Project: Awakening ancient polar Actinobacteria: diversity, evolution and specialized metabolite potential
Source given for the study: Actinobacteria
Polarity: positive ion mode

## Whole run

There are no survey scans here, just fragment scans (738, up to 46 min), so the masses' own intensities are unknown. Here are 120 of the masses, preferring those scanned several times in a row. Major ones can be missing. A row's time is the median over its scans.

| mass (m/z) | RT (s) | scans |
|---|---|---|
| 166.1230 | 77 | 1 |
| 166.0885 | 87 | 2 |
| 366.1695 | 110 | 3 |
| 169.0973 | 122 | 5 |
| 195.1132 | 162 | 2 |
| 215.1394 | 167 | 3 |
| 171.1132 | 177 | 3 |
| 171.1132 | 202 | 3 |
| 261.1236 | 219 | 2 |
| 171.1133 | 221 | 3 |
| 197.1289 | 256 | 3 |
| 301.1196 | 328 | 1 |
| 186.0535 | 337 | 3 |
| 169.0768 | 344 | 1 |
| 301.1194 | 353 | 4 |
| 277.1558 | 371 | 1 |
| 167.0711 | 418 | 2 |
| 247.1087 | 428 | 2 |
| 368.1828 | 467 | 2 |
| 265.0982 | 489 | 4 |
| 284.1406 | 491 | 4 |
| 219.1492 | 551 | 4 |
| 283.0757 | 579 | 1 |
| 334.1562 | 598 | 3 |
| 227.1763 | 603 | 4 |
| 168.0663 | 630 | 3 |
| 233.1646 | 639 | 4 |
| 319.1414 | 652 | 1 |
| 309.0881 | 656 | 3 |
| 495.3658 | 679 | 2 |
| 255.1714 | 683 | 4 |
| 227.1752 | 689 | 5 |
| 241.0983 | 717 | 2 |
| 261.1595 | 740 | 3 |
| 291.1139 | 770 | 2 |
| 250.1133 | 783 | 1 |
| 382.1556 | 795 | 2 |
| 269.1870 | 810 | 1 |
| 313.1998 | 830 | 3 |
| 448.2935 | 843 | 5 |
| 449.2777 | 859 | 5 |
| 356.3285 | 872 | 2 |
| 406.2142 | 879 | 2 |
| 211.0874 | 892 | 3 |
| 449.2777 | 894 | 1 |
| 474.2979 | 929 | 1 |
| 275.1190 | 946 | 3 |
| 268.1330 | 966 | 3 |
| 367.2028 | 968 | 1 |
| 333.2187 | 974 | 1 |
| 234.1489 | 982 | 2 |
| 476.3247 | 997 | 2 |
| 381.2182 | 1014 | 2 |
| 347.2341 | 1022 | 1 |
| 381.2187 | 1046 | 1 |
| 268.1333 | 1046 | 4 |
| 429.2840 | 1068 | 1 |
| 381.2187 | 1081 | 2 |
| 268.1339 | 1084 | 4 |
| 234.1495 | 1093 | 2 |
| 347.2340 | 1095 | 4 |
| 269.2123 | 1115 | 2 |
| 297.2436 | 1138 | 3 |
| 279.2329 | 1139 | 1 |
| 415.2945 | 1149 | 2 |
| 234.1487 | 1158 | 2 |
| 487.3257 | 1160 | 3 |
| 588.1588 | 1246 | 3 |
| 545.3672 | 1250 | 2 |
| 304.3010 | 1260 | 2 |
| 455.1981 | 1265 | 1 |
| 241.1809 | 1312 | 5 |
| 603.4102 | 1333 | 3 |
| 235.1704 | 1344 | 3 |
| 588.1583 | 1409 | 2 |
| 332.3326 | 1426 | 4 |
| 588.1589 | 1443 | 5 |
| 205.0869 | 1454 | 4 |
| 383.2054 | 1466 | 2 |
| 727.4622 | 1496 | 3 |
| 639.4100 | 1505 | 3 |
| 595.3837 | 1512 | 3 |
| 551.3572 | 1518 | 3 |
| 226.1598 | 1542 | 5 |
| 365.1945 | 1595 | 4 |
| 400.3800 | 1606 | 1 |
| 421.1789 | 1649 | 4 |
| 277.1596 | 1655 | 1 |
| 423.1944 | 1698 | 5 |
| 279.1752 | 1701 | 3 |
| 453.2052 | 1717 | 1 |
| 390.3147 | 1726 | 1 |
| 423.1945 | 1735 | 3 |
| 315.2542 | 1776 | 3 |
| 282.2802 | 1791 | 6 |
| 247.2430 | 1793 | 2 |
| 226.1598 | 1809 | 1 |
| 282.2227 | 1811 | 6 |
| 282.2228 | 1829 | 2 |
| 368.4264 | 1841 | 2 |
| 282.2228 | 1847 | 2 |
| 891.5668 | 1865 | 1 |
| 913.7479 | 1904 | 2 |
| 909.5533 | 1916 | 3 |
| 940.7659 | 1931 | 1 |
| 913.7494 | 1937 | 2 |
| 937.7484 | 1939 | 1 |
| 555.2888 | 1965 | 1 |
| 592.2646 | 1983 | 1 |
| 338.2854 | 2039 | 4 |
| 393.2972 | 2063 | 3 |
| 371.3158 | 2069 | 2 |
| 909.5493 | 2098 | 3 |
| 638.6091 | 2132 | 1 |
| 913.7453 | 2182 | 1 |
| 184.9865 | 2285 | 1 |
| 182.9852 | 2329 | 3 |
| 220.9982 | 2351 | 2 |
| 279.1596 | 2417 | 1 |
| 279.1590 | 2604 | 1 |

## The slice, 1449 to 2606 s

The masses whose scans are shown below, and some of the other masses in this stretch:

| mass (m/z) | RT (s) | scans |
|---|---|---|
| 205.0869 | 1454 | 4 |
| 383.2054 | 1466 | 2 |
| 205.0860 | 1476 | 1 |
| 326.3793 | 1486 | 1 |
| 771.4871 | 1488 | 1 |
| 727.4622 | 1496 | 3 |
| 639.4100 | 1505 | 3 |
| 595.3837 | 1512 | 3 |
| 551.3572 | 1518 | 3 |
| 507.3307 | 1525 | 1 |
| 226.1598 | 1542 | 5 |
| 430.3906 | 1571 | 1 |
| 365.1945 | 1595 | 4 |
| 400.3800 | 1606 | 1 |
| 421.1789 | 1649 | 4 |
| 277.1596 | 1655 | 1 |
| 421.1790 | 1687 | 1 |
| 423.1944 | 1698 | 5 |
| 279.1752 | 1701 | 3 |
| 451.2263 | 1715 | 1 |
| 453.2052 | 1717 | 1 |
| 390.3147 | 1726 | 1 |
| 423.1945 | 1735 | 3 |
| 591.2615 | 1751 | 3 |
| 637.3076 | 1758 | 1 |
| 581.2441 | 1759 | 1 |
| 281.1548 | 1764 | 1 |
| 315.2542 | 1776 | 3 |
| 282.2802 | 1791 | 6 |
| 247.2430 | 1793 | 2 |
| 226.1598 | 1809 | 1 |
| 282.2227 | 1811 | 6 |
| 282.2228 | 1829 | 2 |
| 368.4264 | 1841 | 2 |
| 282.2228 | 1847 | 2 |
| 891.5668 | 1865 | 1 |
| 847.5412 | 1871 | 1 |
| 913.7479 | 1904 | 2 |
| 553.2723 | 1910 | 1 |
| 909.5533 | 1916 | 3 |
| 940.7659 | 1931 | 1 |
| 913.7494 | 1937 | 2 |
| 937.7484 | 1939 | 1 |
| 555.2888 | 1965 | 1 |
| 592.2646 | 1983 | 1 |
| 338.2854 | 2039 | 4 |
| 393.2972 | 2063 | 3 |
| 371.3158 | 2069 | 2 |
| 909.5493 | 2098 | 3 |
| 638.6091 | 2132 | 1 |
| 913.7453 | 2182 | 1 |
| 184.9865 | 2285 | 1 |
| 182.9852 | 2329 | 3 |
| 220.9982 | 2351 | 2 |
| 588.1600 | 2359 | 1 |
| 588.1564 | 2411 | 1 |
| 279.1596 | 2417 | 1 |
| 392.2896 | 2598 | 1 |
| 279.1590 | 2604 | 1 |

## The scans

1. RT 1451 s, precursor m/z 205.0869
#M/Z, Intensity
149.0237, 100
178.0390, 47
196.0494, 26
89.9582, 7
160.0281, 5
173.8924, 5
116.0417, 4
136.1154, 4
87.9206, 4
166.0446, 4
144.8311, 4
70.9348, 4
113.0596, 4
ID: Composition C12H13O3+; not identified further. This scan alone may not settle the call.
Fragment ions: 149.0237 C8H5O3+ loss of C4H8

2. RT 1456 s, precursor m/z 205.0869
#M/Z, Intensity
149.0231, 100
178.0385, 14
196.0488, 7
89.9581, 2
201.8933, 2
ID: Composition C12H13O3+; not identified further. This scan alone may not settle the call.
Fragment ions: 149.0231 C8H5O3+ loss of C4H8

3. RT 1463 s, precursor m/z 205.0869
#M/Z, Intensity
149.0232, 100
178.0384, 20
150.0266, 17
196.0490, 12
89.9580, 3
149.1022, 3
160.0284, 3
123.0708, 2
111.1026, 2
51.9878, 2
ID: Composition C12H13O3+; not identified further. This scan alone may not settle the call.
Fragment ions: 149.0232 C8H5O3+ loss of C4H8

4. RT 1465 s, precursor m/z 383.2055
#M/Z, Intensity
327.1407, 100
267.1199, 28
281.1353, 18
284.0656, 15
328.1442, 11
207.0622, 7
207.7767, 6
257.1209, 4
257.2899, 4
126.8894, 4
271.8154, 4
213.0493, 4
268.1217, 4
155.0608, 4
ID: Tentatively Tributyl citrate, CCCCOC(=O)CC(O)(CC(=O)OCCCC)C(=O)OCCCC (C18H32O7, [M+Na]+). This scan alone may not settle the call.
Possible structures for C18H32O7 [M+Na]+ (probability): Tributyl citrate, CCCCOC(=O)CC(O)(CC(=O)OCCCC)C(=O)OCCCC: 0.57; C#CCOCCOCCOCCOCCOCCC(=O)OC(C)(C)C: 0.08; tris(2-methylpropyl) 2-hydroxypropane-1,2,3-tricarboxylate, CC(C)COC(=O)CC(O)(CC(=O)OCC(C)C)C(=O)OCC(C)C: 0.03; other: 0.32
Fragment ions: 327.1407 C14H24NaO7+ loss of C4H8; 267.1199 C12H20NaO5+; 207.0622 C9H12NaO4+

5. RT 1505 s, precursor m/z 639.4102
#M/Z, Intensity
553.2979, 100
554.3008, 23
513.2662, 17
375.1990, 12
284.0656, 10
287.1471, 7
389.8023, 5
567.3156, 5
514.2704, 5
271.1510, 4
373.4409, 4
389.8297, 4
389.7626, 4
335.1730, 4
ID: Ranked ion formulas (unconfirmed): C39H59O5S+, score 0.27; C33H60NaO10+, score 0.20.

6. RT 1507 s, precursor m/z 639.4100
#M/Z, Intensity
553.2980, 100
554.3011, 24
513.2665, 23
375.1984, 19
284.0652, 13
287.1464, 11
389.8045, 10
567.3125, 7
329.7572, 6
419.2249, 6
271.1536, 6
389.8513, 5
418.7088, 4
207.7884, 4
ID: Best ion formula, uncertain: C33H60NaO10+.
Fragment ions: 553.2980 C27H46NaO10+ loss of C6H14; 513.2665 C24H42NaO10+; 419.2249 C18H36NaO9+; 375.1984 C16H32NaO8+; 287.1464 C12H24NaO6+; 271.1536 C14H23O5+

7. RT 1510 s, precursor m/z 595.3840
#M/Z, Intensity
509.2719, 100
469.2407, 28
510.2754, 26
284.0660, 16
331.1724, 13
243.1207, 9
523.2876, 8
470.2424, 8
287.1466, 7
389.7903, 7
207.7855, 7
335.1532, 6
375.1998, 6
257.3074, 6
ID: Best ion formula, uncertain: C31H56NaO9+.
Possible structures for C31H56O9 [M+Na]+ (probability): CCCCCCC(C)(C)c1ccc(OCCOCCOCCOCCOCCOCCOCCOCCO)cc1: 0.05; CCC(C)(C)CC(C)(C)c1ccc(OCCOCCOCCOCCOCCOCCOCCOCCO)cc1 (in silico): 0.05; other: 0.90
Fragment ions: 523.2876 C26H44NaO9+ loss of C5H12; 509.2719 C25H42NaO9+ loss of C6H14; 469.2407 C22H38NaO9+; 375.1998 C16H32NaO8+; 331.1724 C14H28NaO7+; 287.1466 C12H24NaO6+; 243.1207 C10H20NaO5+

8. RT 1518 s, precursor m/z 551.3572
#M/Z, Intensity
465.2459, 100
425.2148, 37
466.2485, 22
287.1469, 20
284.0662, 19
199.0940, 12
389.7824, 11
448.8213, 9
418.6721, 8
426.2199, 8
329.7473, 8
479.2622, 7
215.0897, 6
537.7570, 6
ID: Likely formula C29H52O8 ([M+Na]+, ion C29H52NaO8+). Likely class: Benzene and substituted derivatives.
Fragment ions: 479.2622 C24H40NaO8+ loss of C5H12; 465.2459 C23H38NaO8+ loss of C6H14; 425.2148 C20H34NaO8+; 287.1469 C12H24NaO6+; 215.0897 C8H16NaO5+; 199.0940 C8H16NaO4+

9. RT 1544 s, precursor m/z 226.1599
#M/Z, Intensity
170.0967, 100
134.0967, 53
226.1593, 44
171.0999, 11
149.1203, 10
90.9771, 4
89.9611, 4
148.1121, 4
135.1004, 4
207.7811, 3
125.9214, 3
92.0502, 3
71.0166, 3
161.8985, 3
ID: Composition C16H20N+; not identified further. This scan alone may not settle the call.
Fragment ions: 226.1593 C16H20N+ precursor; 170.0967 C12H12N+ loss of C4H8; 134.0967 C9H12N+ loss of C7H8

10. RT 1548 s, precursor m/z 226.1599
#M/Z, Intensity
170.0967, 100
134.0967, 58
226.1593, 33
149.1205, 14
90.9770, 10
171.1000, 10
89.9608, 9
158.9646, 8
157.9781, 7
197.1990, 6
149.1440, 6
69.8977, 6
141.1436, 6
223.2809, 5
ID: Composition C16H20N+; not identified further. This scan alone may not settle the call.
Fragment ions: 226.1593 C16H20N+ precursor; 170.0967 C12H12N+ loss of C4H8; 149.1205 C10H15N+•; 134.0967 C9H12N+ loss of C7H8

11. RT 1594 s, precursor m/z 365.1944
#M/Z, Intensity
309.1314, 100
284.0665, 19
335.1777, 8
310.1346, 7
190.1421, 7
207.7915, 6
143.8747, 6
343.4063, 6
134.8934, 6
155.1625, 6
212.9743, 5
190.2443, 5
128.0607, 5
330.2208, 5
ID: Best ion formula, uncertain: C18H30NaO6+. This scan alone may not settle the call.
Fragment ions: 309.1314 C14H22NaO6+ loss of C4H8

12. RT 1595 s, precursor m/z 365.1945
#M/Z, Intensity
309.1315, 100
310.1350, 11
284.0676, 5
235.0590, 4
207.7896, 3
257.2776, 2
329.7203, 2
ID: Best ion formula, uncertain: C18H30NaO6+. This scan alone may not settle the call.
Fragment ions: 309.1315 C14H22NaO6+ loss of C4H8

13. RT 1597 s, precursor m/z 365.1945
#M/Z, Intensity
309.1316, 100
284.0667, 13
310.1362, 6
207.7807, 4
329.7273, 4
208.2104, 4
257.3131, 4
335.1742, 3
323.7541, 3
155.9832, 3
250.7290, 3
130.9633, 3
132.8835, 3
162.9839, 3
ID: Best ion formula, uncertain: C18H30NaO6+. This scan alone may not settle the call.
Possible structures for C18H30O6 [M+Na]+ (probability): tributyl (Z)-prop-1-ene-1,2,3-tricarboxylate, CCCCOC(=O)C=C(CC(=O)OCCCC)C(=O)OCCCC: 0.08; tris(2-methylpropyl) (E)-prop-1-ene-1,2,3-tricarboxylate, CC(C)COC(=O)C=C(CC(=O)OCC(C)C)C(=O)OCC(C)C: 0.03; other: 0.89
Fragment ions: 309.1316 C14H22NaO6+ loss of C4H8

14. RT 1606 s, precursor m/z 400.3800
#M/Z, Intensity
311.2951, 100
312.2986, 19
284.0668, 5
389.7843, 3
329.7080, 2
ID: Ranked ion formulas (unconfirmed): C24H50NO3+, score 0.27.

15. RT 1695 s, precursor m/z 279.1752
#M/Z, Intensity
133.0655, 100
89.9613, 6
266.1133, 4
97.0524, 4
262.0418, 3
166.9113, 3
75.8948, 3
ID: Best ion formula, uncertain: C20H23O+. This scan alone may not settle the call.
Fragment ions: 133.0655 C9H9O+

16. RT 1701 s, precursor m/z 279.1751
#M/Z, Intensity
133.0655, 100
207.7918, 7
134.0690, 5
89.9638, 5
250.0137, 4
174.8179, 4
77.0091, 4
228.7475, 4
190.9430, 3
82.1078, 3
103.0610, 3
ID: Best ion formula, uncertain: C20H23O+. This scan alone may not settle the call.
Fragment ions: 133.0655 C9H9O+

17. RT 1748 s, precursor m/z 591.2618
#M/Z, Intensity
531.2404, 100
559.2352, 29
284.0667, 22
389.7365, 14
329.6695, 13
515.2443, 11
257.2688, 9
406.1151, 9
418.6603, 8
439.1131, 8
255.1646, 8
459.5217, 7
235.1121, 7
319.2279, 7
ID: Best ion formula, uncertain: C35H35N4O5+.
Fragment ions: 559.2352 C34H31N4O4+ loss of CH4O; 531.2404 C33H31N4O3+ loss of C2H4O2; 515.2443 C33H31N4O2+ loss of C2H4O3; 235.1121 C17H15O+

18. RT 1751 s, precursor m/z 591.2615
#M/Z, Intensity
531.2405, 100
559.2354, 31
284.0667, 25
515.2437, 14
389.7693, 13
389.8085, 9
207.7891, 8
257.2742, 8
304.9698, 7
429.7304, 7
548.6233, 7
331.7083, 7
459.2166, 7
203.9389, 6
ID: Best ion formula, uncertain: C35H35N4O5+. This scan alone may not settle the call.
Fragment ions: 559.2354 C34H31N4O4+ loss of CH4O; 531.2405 C33H31N4O3+ loss of C2H4O2; 515.2437 C33H31N4O2+ loss of C2H4O3; 459.2166 C29H31O5+

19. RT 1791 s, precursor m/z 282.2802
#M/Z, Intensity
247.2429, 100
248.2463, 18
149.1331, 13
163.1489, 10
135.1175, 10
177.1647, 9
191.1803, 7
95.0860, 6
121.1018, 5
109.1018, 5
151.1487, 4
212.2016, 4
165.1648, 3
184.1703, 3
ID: Composition C18H36NO+; not identified further. Likely class: Fatty Acyls.
Fragment ions: 247.2429 C18H31+ loss of H2O + NH3; 151.1487 C11H19+; 149.1331 C11H17+; 135.1175 C10H15+; 121.1018 C9H13+; 109.1018 C8H13+; 95.0860 C7H11+

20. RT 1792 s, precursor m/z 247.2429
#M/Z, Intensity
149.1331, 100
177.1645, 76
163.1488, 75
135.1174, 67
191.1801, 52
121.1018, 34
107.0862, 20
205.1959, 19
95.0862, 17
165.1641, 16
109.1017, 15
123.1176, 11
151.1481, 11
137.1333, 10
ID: Composition C18H31+; not identified further. Possibly formed in the source.
Fragment ions: 205.1959 C15H25+ loss of C3H6; 191.1801 C14H23+ loss of C4H8; 177.1645 C13H21+ loss of C5H10; 165.1641 C12H21+ loss of C6H10; 163.1488 C12H19+ loss of C6H12; 151.1481 C11H19+ loss of C7H12; 149.1331 C11H17+ loss of C7H14; 137.1333 C10H17+; 135.1174 C10H15+; 123.1176 C9H15+; 121.1018 C9H13+; 109.1017 C8H13+; 107.0862 C8H11+; 95.0862 C7H11+

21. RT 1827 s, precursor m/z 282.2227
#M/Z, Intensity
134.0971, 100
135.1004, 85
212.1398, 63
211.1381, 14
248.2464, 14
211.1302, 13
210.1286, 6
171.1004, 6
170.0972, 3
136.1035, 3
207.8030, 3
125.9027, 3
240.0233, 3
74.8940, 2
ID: Likely formula C20H27N ([M+H]+, ion C20H28N+). Much of the strong signal is not assigned to this ion.

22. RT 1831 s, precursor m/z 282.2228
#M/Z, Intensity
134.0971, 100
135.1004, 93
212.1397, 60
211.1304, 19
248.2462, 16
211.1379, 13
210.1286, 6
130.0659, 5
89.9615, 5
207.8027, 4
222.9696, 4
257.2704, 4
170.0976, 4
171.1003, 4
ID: Likely formula C20H27N ([M+H]+, ion C20H28N+). Much of the strong signal is not assigned to this ion.

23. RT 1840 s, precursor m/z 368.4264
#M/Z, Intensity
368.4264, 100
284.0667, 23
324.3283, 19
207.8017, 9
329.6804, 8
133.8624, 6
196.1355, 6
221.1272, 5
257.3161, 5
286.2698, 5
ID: Best ion formula, uncertain: C25H54N+.

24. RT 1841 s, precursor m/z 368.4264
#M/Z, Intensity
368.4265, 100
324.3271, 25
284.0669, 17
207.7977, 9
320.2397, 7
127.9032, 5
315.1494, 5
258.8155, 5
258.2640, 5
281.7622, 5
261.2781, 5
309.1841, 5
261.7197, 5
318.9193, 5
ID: Best ion formula, uncertain: C25H54N+. This scan alone may not settle the call.

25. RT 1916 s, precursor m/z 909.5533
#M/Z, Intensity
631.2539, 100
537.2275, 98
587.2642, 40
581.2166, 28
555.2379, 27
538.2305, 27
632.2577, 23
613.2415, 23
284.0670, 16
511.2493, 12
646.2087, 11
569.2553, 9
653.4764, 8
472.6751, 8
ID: Best ion formula, uncertain: C55H74N4NaO6+.
Fragment ions: 613.2415 C35H34N4NaO5+; 581.2166 C34H30N4NaO4+; 555.2379 C33H32N4NaO3+

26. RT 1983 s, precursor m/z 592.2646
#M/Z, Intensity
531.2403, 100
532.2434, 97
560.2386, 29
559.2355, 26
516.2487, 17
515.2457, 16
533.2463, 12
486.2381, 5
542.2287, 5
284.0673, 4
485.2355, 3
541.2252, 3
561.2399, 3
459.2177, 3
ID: Precursor loses CH4O to 560.2386, C2H4O2 to 532.2434.

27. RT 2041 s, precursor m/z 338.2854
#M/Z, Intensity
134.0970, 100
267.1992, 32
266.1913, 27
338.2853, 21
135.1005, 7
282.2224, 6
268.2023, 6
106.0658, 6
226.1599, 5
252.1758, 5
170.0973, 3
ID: Composition C24H36N+; not identified further. Likely class: Benzene and substituted derivatives.
Fragment ions: 338.2853 C24H36N+ precursor; 282.2224 C20H28N+ loss of C4H8; 267.1992 C19H25N+•; 266.1913 C19H24N+ loss of C5H12; 252.1758 C18H22N+ loss of C6H14; 226.1599 C16H20N+; 134.0970 C9H12N+; 106.0658 C7H8N+

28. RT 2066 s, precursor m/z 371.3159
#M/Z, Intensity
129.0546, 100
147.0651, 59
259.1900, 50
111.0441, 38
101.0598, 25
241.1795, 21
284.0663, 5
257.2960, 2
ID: Level 3: C22H42O4 | [M+H]+ | Di(2-ethylhexyl) adipate or isomer | C(CC)CC(CC)COC(=O)CCCCC(=O)OCC(CC)CCCC. (Lipids and lipid-like molecules / Fatty Acyls).
Fragment ions: 259.1900 C14H27O4+; 241.1795 C14H25O3+; 147.0651 C6H11O4+; 129.0546 C6H9O3+; 111.0441 C6H7O2+; 101.0598 C5H9O2+

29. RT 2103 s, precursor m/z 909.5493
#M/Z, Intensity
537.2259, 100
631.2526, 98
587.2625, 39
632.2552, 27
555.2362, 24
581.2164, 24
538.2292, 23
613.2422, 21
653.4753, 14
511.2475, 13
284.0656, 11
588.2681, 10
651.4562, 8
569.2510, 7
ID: Best ion formula, uncertain: C55H74N4NaO6+.
Fragment ions: 631.2526 C35H36N4NaO6+; 613.2422 C35H34N4NaO5+; 587.2625 C34H36N4NaO4+; 581.2164 C34H30N4NaO4+; 555.2362 C33H32N4NaO3+

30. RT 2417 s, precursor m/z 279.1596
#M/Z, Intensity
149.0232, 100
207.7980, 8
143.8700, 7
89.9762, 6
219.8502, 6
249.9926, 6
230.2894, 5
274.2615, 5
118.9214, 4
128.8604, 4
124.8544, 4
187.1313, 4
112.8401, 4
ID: Likely formula C16H22O4 ([M+H]+, ion C16H23O4+). Likely class: Benzene and substituted derivatives.
Possible structures for C16H22O4 [M+H]+ (probability): Diisobutyl phthalate, CC(C)COC(=O)c1ccccc1C(=O)OCC(C)C: 0.14; Dibutyl phthalate, CCCCOC(=O)c1ccccc1C(=O)OCCCC: 0.06; Octyl hydrogen phthalate, CCCCCCCCOC(=O)c1ccccc1C(=O)O: 0.05; other: 0.75
Fragment ions: 149.0232 C8H5O3+

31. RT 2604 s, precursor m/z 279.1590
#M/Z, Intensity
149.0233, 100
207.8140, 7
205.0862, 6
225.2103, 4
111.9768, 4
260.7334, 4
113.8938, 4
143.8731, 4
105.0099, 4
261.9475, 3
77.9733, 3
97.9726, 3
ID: Tentatively Dibutyl phthalate, CCCCOC(=O)c1ccccc1C(=O)OCCCC or a related isomer (C16H22O4, [M+H]+). Likely class: Benzene and substituted derivatives. This scan alone may not settle the call.
Possible structures for C16H22O4 [M+H]+ (probability): Dibutyl phthalate, CCCCOC(=O)c1ccccc1C(=O)OCCCC: 0.35; Butyl isobutyl phthalate, CCCCOC(=O)c1ccccc1C(=O)OCC(C)C: 0.07; Diisobutyl phthalate, CC(C)COC(=O)c1ccccc1C(=O)OCC(C)C: 0.05; Octyl hydrogen phthalate, CCCCCCCCOC(=O)c1ccccc1C(=O)O: 0.04; other: 0.49
Fragment ions: 205.0862 C12H13O3+ loss of C4H10O; 149.0233 C8H5O3+

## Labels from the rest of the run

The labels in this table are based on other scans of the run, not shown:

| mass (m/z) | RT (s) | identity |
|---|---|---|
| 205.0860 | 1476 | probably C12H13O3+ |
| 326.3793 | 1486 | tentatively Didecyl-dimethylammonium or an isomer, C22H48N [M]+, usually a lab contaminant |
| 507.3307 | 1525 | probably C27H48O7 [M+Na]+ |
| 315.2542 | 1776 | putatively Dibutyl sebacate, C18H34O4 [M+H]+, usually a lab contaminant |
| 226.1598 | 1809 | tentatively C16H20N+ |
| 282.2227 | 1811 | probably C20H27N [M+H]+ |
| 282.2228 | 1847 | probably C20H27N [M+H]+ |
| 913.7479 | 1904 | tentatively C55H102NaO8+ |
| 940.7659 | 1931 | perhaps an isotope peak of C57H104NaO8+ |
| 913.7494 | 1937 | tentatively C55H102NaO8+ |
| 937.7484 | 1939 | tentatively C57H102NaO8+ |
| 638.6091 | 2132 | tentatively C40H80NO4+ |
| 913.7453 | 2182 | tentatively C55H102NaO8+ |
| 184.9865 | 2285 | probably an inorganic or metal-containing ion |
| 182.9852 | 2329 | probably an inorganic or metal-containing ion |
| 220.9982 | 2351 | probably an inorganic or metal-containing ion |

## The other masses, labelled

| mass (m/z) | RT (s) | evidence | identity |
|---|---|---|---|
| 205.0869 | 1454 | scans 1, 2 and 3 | probably C12H13O3+ |
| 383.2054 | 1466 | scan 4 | tentatively Tributyl citrate, C18H32O7 [M+Na]+, usually a lab contaminant |
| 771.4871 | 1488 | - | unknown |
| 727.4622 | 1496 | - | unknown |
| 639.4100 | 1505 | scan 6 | tentatively C33H60NaO10+ |
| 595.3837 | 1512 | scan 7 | tentatively C31H56NaO9+ |
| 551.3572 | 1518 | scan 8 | probably C29H52O8 [M+Na]+ |
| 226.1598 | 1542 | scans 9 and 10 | probably C16H20N+ |
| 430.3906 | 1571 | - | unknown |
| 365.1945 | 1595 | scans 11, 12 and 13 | tentatively C18H30NaO6+ |
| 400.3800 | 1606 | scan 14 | unknown |
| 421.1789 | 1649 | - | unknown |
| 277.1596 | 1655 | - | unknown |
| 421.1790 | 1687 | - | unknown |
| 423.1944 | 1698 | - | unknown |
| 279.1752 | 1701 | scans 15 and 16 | tentatively C20H23O+ |
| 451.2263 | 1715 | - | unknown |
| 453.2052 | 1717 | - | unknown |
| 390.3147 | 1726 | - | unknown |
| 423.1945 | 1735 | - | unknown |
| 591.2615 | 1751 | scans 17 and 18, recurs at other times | tentatively C35H35N4O5+ (perhaps background, or a peak's tail) |
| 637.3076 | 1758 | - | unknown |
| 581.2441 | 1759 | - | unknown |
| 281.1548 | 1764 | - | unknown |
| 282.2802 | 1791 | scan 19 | C18H36NO+ |
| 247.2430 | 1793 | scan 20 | C18H31+ |
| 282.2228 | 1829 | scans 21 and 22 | probably C20H27N [M+H]+ (the spectrum may be mixed) |
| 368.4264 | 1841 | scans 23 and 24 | tentatively C25H54N+ |
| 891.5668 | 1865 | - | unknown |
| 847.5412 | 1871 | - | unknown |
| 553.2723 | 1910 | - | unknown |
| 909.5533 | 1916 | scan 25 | tentatively C55H74N4NaO6+ |
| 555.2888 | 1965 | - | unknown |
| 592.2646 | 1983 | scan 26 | unknown |
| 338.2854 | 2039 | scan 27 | C24H36N+ |
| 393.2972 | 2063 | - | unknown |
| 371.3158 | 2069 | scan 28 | tentatively Di(2-ethylhexyl) adipate or an isomer, C22H42O4 [M+H]+, usually a lab contaminant |
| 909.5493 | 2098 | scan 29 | tentatively C55H74N4NaO6+ |
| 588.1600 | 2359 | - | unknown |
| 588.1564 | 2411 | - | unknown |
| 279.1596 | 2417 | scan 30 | probably C16H22O4 [M+H]+ |
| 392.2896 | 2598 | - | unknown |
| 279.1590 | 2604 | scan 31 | tentatively Dibutyl phthalate or an isomer, C16H22O4 [M+H]+, usually a lab contaminant |